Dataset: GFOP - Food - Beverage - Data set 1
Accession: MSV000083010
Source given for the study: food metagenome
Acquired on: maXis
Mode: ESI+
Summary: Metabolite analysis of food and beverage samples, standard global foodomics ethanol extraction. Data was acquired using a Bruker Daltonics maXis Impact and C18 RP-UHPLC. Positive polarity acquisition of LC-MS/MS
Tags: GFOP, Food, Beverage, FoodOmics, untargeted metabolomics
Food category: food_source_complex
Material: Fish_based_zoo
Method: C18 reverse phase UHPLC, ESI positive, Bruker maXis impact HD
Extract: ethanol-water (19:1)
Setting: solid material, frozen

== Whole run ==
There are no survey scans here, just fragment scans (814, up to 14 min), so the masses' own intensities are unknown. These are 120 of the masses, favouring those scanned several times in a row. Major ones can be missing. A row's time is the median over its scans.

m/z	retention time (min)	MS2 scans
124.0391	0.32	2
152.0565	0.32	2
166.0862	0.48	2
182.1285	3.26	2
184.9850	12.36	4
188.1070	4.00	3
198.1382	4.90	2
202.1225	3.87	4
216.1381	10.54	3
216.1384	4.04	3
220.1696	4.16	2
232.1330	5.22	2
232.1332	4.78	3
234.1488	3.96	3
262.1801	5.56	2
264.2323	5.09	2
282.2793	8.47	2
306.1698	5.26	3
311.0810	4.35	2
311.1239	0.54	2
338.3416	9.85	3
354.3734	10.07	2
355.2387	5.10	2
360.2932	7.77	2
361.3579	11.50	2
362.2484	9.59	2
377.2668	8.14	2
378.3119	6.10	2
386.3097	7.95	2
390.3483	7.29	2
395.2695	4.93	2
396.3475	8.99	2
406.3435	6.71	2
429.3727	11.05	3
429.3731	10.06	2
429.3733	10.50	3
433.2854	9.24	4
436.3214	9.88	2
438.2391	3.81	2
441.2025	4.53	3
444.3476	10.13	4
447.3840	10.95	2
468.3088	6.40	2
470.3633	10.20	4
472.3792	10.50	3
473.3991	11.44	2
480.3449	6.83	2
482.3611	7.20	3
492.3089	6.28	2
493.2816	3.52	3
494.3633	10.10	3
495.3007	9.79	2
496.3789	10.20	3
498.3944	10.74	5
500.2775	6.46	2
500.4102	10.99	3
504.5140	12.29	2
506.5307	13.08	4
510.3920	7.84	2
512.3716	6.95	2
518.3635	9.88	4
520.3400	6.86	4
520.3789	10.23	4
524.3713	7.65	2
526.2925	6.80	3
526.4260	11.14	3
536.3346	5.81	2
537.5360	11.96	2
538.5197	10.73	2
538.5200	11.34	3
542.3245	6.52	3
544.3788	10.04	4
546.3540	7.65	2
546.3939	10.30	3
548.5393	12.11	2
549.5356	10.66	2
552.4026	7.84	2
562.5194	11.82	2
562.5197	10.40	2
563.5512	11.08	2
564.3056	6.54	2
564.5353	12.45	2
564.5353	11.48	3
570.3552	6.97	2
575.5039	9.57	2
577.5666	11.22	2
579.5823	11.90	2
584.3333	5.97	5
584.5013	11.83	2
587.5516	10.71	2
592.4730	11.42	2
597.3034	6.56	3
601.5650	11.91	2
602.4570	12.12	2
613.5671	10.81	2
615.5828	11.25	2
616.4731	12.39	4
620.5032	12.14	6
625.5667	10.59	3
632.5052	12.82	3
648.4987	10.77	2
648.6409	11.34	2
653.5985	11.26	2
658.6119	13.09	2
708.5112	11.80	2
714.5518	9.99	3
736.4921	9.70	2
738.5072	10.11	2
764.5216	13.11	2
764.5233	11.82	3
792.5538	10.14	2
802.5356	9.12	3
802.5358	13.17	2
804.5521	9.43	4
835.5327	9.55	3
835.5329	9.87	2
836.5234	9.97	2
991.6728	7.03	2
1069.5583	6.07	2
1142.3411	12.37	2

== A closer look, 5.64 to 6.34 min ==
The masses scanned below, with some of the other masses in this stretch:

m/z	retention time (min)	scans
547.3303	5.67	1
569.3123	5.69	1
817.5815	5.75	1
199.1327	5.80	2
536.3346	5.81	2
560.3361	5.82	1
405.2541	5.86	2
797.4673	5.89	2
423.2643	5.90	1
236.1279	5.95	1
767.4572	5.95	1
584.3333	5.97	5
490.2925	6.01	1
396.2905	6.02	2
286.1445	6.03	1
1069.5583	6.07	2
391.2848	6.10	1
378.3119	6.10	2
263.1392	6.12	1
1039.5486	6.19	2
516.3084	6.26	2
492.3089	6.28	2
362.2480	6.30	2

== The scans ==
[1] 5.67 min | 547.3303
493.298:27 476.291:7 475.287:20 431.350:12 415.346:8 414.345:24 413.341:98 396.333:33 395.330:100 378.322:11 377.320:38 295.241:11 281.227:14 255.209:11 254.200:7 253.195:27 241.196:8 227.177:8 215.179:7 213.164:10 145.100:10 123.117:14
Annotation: Ion C28H51O8S+, likely [M+H]+ of C28H50O8S; structure open.

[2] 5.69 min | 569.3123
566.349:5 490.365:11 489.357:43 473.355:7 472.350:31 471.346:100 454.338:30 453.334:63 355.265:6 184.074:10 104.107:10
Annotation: Elutes with scan 1, and together they fit one molecule, C28H50O8S, as [M+H]+ there and [M+Na]+ here. The ion is then C28H50NaO8S+.

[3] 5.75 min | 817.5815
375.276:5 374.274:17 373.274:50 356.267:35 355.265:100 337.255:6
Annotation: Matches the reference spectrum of cholic acid. Formula C24H40O5, ion [2M+H]+, structure CC(CCC(=O)O)C1CCC2C3C(O)CC4CC(O)CCC4(C)C3CC(O)C12C. The spectrum does not separate it from Cygnocholic acid (CC(CCC(=O)O)C1CC(O)C2C3C(O)CC4CC(O)CCC4(C)C3CCC12C).
Assigned peaks:
373.274: C24H37O3+

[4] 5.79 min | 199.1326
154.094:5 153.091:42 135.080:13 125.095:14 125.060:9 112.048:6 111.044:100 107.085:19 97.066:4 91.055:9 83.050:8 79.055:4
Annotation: Ion C11H19O3+, likely [M+H]+ of C11H18O3; structure open. Confidence 0.97.
Assigned peaks:
79.055: C6H7+
83.050: C5H7O+
97.066: C6H9O+
107.085: C8H11+ (loss of C3H8O3)
111.044: C6H7O2+ (loss of C5H12O)
125.060: C7H9O2+ (loss of C4H10O)
135.080: C9H11O+
153.091: C9H13O2+ (loss of C2H6O)

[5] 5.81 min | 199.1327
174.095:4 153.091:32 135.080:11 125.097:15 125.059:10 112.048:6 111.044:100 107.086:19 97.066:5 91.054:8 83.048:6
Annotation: Ion C11H19O3+, likely [M+H]+ of C11H18O3; structure open. Confidence 0.97.
Assigned peaks:
91.054: C7H7+
97.066: C6H9O+
107.086: C8H11+ (loss of C3H8O3)
111.044: C6H7O2+ (loss of C5H12O)
125.059: C7H9O2+ (loss of C4H10O)
125.097: C8H13O+ (loss of C3H6O2)
135.080: C9H11O+
153.091: C9H13O2+ (loss of C2H6O)

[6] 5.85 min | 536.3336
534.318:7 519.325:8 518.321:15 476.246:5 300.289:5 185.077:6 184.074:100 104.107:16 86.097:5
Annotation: The ion is C26H51NO8P+. This scan alone may not settle the call.

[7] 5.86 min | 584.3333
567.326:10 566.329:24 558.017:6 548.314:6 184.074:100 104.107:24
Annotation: Ion C30H51NO8P+, likely [M+H]+ of C30H50NO8P; structure open. Confidence 0.93. Class: Glycerophospholipids.
Assigned peaks:
104.107: C5H14NO+
184.074: C5H15NO4P+
548.314: C30H47NO6P+ (loss of 2 H2O)

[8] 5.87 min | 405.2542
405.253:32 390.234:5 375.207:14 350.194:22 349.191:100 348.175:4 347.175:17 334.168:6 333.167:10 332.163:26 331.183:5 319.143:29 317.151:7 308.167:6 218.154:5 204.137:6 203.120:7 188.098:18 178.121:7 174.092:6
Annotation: Tentative composition C26H33N2O2+. Another ion of the same compound would help confirm this. Confidence 0.81.
Assigned peaks:
174.092: C11H12NO+
218.154: C14H20NO+
319.143: C20H19N2O2+ (loss of C6H14)
332.163: C22H22NO2+ (loss of C4H11N)
347.175: C22H23N2O2+ (loss of C4H10)
349.191: C22H25N2O2+ (loss of C4H8)
375.207: C24H27N2O2+ (loss of C2H6)
405.253: C26H33N2O2+ (precursor)

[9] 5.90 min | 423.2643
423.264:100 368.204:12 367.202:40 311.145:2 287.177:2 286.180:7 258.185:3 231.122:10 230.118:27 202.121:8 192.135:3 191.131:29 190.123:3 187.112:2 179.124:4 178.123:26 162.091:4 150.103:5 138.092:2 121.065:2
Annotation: Tentative composition C26H35N2O3+. Confidence 0.86.
Assigned peaks:
121.065: C8H9O+
138.092: C8H12NO+
150.103: C10H14O+•
162.091: C10H12NO+
178.123: C11H16NO+
187.112: C13H15O+
190.123: C12H16NO+
191.131: C12H17NO+•
230.118: C14H16NO2+
258.185: C17H24NO+
286.180: C18H24NO2+
367.202: C22H27N2O3+ (loss of C4H8)
423.264: C26H35N2O3+ (precursor)

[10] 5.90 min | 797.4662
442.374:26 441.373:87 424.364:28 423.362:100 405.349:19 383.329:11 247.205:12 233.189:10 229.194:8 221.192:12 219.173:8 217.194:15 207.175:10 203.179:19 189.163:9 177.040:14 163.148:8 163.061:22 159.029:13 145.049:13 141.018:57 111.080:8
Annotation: Tentatively Soyasaponin III, CC1(C)CC(O)C2(C)CCC3(C)C(=CCC4C5(C)CCC(OC6OC(C(=O)O)C(O)C(O)C6OC6OC(CO)C(O)C(O)C6O)C(C)(CO)C5CCC43C)C2C1 or a related isomer (C42H68O14, [M+H]+). Confidence 0.68.
Assigned peaks:
111.080: C7H11O+
141.018: C6H5O4+
145.049: C6H9O4+
159.029: C6H7O5+
163.061: C6H11O5+
163.148: C12H19+
177.040: C6H9O6+
189.163: C14H21+
203.179: C15H23+
207.175: C14H23O+
229.194: C17H25+
247.205: C17H27O+
383.329: C27H43O+
423.362: C30H47O+
441.373: C30H49O2+

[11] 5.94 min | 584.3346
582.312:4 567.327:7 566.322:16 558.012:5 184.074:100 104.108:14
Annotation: Ion C30H51NO8P+, likely [M+H]+ of C30H50NO8P; structure open. Confidence 0.93.
Assigned peaks:
104.108: C5H14NO+
184.074: C5H15NO4P+
566.322: C30H49NO7P+ (loss of H2O)

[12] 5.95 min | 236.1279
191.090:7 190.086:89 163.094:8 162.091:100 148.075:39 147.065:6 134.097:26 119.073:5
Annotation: Tentative composition C13H18NO3+. Confidence 0.68.
Assigned peaks:
134.097: C9H12N+
148.075: C9H10NO+ (loss of C4H8O2)
162.091: C10H12NO+ (loss of C3H6O2)
190.086: C11H12NO2+ (loss of C2H6O)

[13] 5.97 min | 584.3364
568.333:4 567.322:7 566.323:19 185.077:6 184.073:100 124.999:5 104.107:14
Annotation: Ion C30H51NO8P+, likely [M+H]+ of C30H50NO8P; structure open. Confidence 0.94. Class: Glycerophospholipids.
Assigned peaks:
104.107: C5H14NO+
124.999: C2H6O4P+
184.073: C5H15NO4P+
566.323: C30H49NO7P+ (loss of H2O)

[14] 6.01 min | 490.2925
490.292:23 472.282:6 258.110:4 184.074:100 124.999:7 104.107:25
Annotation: [M+H]+ of LPC 16:3, C24H44NO7P (rule-based lipid annotation).
Assigned peaks:
104.107: C5H14NO+
124.999: C2H6O4P+
184.074: C5H15NO4P+
258.110: C8H21NO6P+
472.282: C24H43NO6P+ (loss of H2O)
490.292: C24H45NO7P+ (precursor)

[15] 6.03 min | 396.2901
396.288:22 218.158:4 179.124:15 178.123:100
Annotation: Ion C26H38NO2+, likely [M+H]+ of C26H37NO2; structure open. Confidence 0.86.
Assigned peaks:
178.123: C11H16NO+
396.288: C26H38NO2+ (precursor)

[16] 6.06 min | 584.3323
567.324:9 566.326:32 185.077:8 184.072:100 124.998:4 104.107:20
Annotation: Ion C30H51NO8P+, likely [M+H]+ of C30H50NO8P; structure open. Confidence 0.95. Class: Glycerophospholipids.
Assigned peaks:
104.107: C5H14NO+
184.072: C5H15NO4P+

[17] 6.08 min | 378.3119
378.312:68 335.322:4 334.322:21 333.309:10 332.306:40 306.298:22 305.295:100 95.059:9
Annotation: Ion C22H40N3O2+, likely [M+H]+ of C22H39N3O2; structure open. Confidence 0.97. Class: Carboxylic acids and derivatives.
Possible structures for C22H39N3O2 [M+H]+ (probability):
0.19 CCCCCCCCCCCCCCCC1NC(C(=O)O)Cc2[nH]cnc21 (in silico)
0.81 something else
Assigned peaks:
95.059: C5H7N2+
305.295: C20H37N2+ (loss of C2H3NO2)
332.306: C21H38N3+ (loss of CH2O2)
334.322: C21H40N3+ (loss of CO2)
378.312: C22H40N3O2+ (precursor)

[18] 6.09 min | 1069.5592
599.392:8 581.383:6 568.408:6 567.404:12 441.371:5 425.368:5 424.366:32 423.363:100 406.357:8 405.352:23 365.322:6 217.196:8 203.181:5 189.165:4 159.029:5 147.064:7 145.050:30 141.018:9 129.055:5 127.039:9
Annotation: [M+H]+ of C54H84O21; probably Soyasaponin bg, CC1=C(O)C(=O)CC(OC2CC(C)(C)CC3C4=CCC5C6(C)CCC(OC7OC(C(=O)O)C(O)C(O)C7OC7OC(CO)C(O)C(O)C7OC7OC(C)C(O)C(O)C7O)C(C)(CO)C6CCC5(C)C4(C)CCC23C)O1 or a near isomer. Confidence 0.72.
Assigned peaks:
127.039: C6H7O3+
129.055: C6H9O3+
141.018: C6H5O4+
145.050: C6H9O4+
147.064: C6H11O4+
159.029: C6H7O5+
217.196: C16H25+
365.322: C27H41+
405.352: C30H45+
423.363: C30H47O+
599.392: C36H55O7+

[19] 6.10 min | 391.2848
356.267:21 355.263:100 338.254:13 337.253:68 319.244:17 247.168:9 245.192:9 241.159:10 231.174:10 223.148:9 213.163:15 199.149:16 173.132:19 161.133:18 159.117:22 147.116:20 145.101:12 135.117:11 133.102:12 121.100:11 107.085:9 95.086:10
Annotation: Ion C24H39O4+, likely [M+H]+ of C24H38O4; structure open. Confidence 0.78.
Possible structures for C24H38O4 [M+H]+ (probability):
0.06 3beta,6beta-Dihydroxychol-4-en-24-oic Acid, CC(CCC(=O)O)C1CCC2C3CC(O)C4=CC(O)CCC4(C)C3CCC12C
0.06 3beta,7beta-Dihydroxychol-5-en-24-oic Acid, CC(CCC(=O)O)C1CCC2C3C(O)C=C4CC(O)CCC4(C)C3CCC12C
0.88 something else
Assigned peaks:
95.086: C7H11+
107.085: C8H11+
121.100: C9H13+
133.102: C10H13+
135.117: C10H15+
145.101: C11H13+
159.117: C12H15+
173.132: C13H17+
213.163: C16H21+
231.174: C16H23O+
247.168: C16H23O2+
337.253: C24H33O+ (loss of 3 H2O)
355.263: C24H35O2+ (loss of 2 H2O)

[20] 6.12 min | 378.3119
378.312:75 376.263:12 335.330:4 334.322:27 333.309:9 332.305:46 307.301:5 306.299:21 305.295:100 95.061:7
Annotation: Ion C22H40N3O2+, likely [M+H]+ of C22H39N3O2; structure open. Confidence 0.97. Class: Carboxylic acids and derivatives.
Possible structures for C22H39N3O2 [M+H]+ (probability):
0.19 CCCCCCCCCCCCCCCC1NC(C(=O)O)Cc2[nH]cnc21 (in silico)
0.81 something else
Assigned peaks:
305.295: C20H37N2+ (loss of C2H3NO2)
332.305: C21H38N3+ (loss of CH2O2)
334.322: C21H40N3+ (loss of CO2)
378.312: C22H40N3O2+ (precursor)

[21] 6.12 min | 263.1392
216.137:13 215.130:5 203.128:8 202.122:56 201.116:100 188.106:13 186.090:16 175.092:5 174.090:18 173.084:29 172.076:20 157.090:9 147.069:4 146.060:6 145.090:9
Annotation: Tentative composition C14H19N2O3+. Confidence 0.62.
Assigned peaks:
146.060: C9H8NO+
172.076: C11H10NO+ (loss of C3H9NO2)
173.084: C11H11NO+•
188.106: C12H14NO+ (loss of C2H5NO2)
201.116: C13H15NO+•
202.122: C13H16NO+ (loss of CH3NO2)

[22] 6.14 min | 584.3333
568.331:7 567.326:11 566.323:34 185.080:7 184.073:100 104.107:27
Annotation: Ion C30H51NO8P+, likely [M+H]+ of C30H50NO8P; structure open. Confidence 0.95.
Assigned peaks:
104.107: C5H14NO+
184.073: C5H15NO4P+
185.080: C9H13O4+
566.323: C30H49NO7P+ (loss of H2O)

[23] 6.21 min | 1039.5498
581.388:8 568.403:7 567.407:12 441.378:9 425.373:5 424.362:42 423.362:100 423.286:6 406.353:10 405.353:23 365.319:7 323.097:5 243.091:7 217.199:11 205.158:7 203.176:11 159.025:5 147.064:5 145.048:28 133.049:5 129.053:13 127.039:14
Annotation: Tentative composition C53H83O20+. Another ion of the same compound would help confirm this.

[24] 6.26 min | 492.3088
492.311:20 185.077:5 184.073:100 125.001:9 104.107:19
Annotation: LPC 16:2, C24H46NO7P, [M+H]+; lysophosphatidylcholine by its class-specific fragments.
Assigned peaks:
104.107: C5H14NO+
125.001: C2H6O4P+
184.073: C5H15NO4P+
492.311: C24H47NO7P+ (precursor)

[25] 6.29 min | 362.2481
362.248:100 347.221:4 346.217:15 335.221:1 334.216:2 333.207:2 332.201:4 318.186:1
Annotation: Tentative composition C25H32NO+. Confidence 0.70.
Assigned peaks:
318.186: C22H24NO+ (loss of C3H8)
332.201: C23H26NO+ (loss of C2H6)
333.207: C23H27NO+•
334.216: C23H28NO+ (loss of C2H4)
346.217: C24H28NO+ (loss of CH4)
362.248: C25H32NO+ (precursor)

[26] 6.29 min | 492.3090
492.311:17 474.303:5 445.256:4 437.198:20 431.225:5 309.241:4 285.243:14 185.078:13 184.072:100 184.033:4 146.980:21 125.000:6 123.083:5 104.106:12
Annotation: Likely the lipid LPC 16:2 (C24H46NO7P, [M+H]+). This scan alone may not settle the call. Confidence 0.76.
Assigned peaks:
125.000: C2H6O4P+
184.072: C5H15NO4P+
285.243: C17H33O3+
492.311: C24H47NO7P+ (precursor)

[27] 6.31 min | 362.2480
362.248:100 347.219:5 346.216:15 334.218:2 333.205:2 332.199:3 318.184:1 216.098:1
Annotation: Tentative composition C25H32NO+. Confidence 0.70.
Assigned peaks:
318.184: C22H24NO+ (loss of C3H8)
332.199: C23H26NO+ (loss of C2H6)
334.218: C23H28NO+ (loss of C2H4)
346.216: C24H28NO+ (loss of CH4)
362.248: C25H32NO+ (precursor)

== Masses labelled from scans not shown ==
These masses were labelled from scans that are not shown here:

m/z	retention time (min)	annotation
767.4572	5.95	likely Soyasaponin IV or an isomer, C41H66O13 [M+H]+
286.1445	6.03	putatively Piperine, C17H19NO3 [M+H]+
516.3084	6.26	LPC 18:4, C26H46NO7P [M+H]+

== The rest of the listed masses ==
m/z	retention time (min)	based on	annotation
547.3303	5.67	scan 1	probably C28H50O8S [M+H]+
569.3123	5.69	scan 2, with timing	probably [M+Na]+ of the molecule that gives 547.3303 (C28H50O8S)
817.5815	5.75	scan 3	putatively cholic acid or an isomer, C24H40O5 [2M+H]+
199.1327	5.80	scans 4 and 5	probably C11H18O3 [M+H]+
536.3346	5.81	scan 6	probably C26H51NO8P+
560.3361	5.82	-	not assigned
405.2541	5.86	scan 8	tentatively C26H33N2O2+
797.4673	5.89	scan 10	tentatively Soyasaponin III or an isomer, C42H68O14 [M+H]+
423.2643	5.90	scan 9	tentatively C26H35N2O3+
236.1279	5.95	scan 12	tentatively C13H18NO3+
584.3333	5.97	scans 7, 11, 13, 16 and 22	probably C30H50NO8P [M+H]+
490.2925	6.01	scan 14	LPC 16:3, C24H44NO7P [M+H]+
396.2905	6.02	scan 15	probably C26H37NO2 [M+H]+
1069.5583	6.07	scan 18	likely Soyasaponin bg or an isomer, C54H84O21 [M+H]+
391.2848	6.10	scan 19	probably C24H38O4 [M+H]+
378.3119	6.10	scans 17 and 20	probably C22H39N3O2 [M+H]+
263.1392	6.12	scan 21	tentatively C14H19N2O3+
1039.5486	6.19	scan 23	tentatively C53H83O20+
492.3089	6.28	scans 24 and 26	LPC 16:2, C24H46NO7P [M+H]+
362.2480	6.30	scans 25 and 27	tentatively C25H32NO+

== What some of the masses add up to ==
- At 5.67 min, 2 masses probably come from one molecule, C28H50O8S: 547.3303 [M+H]+ and 569.3123 [M+Na]+.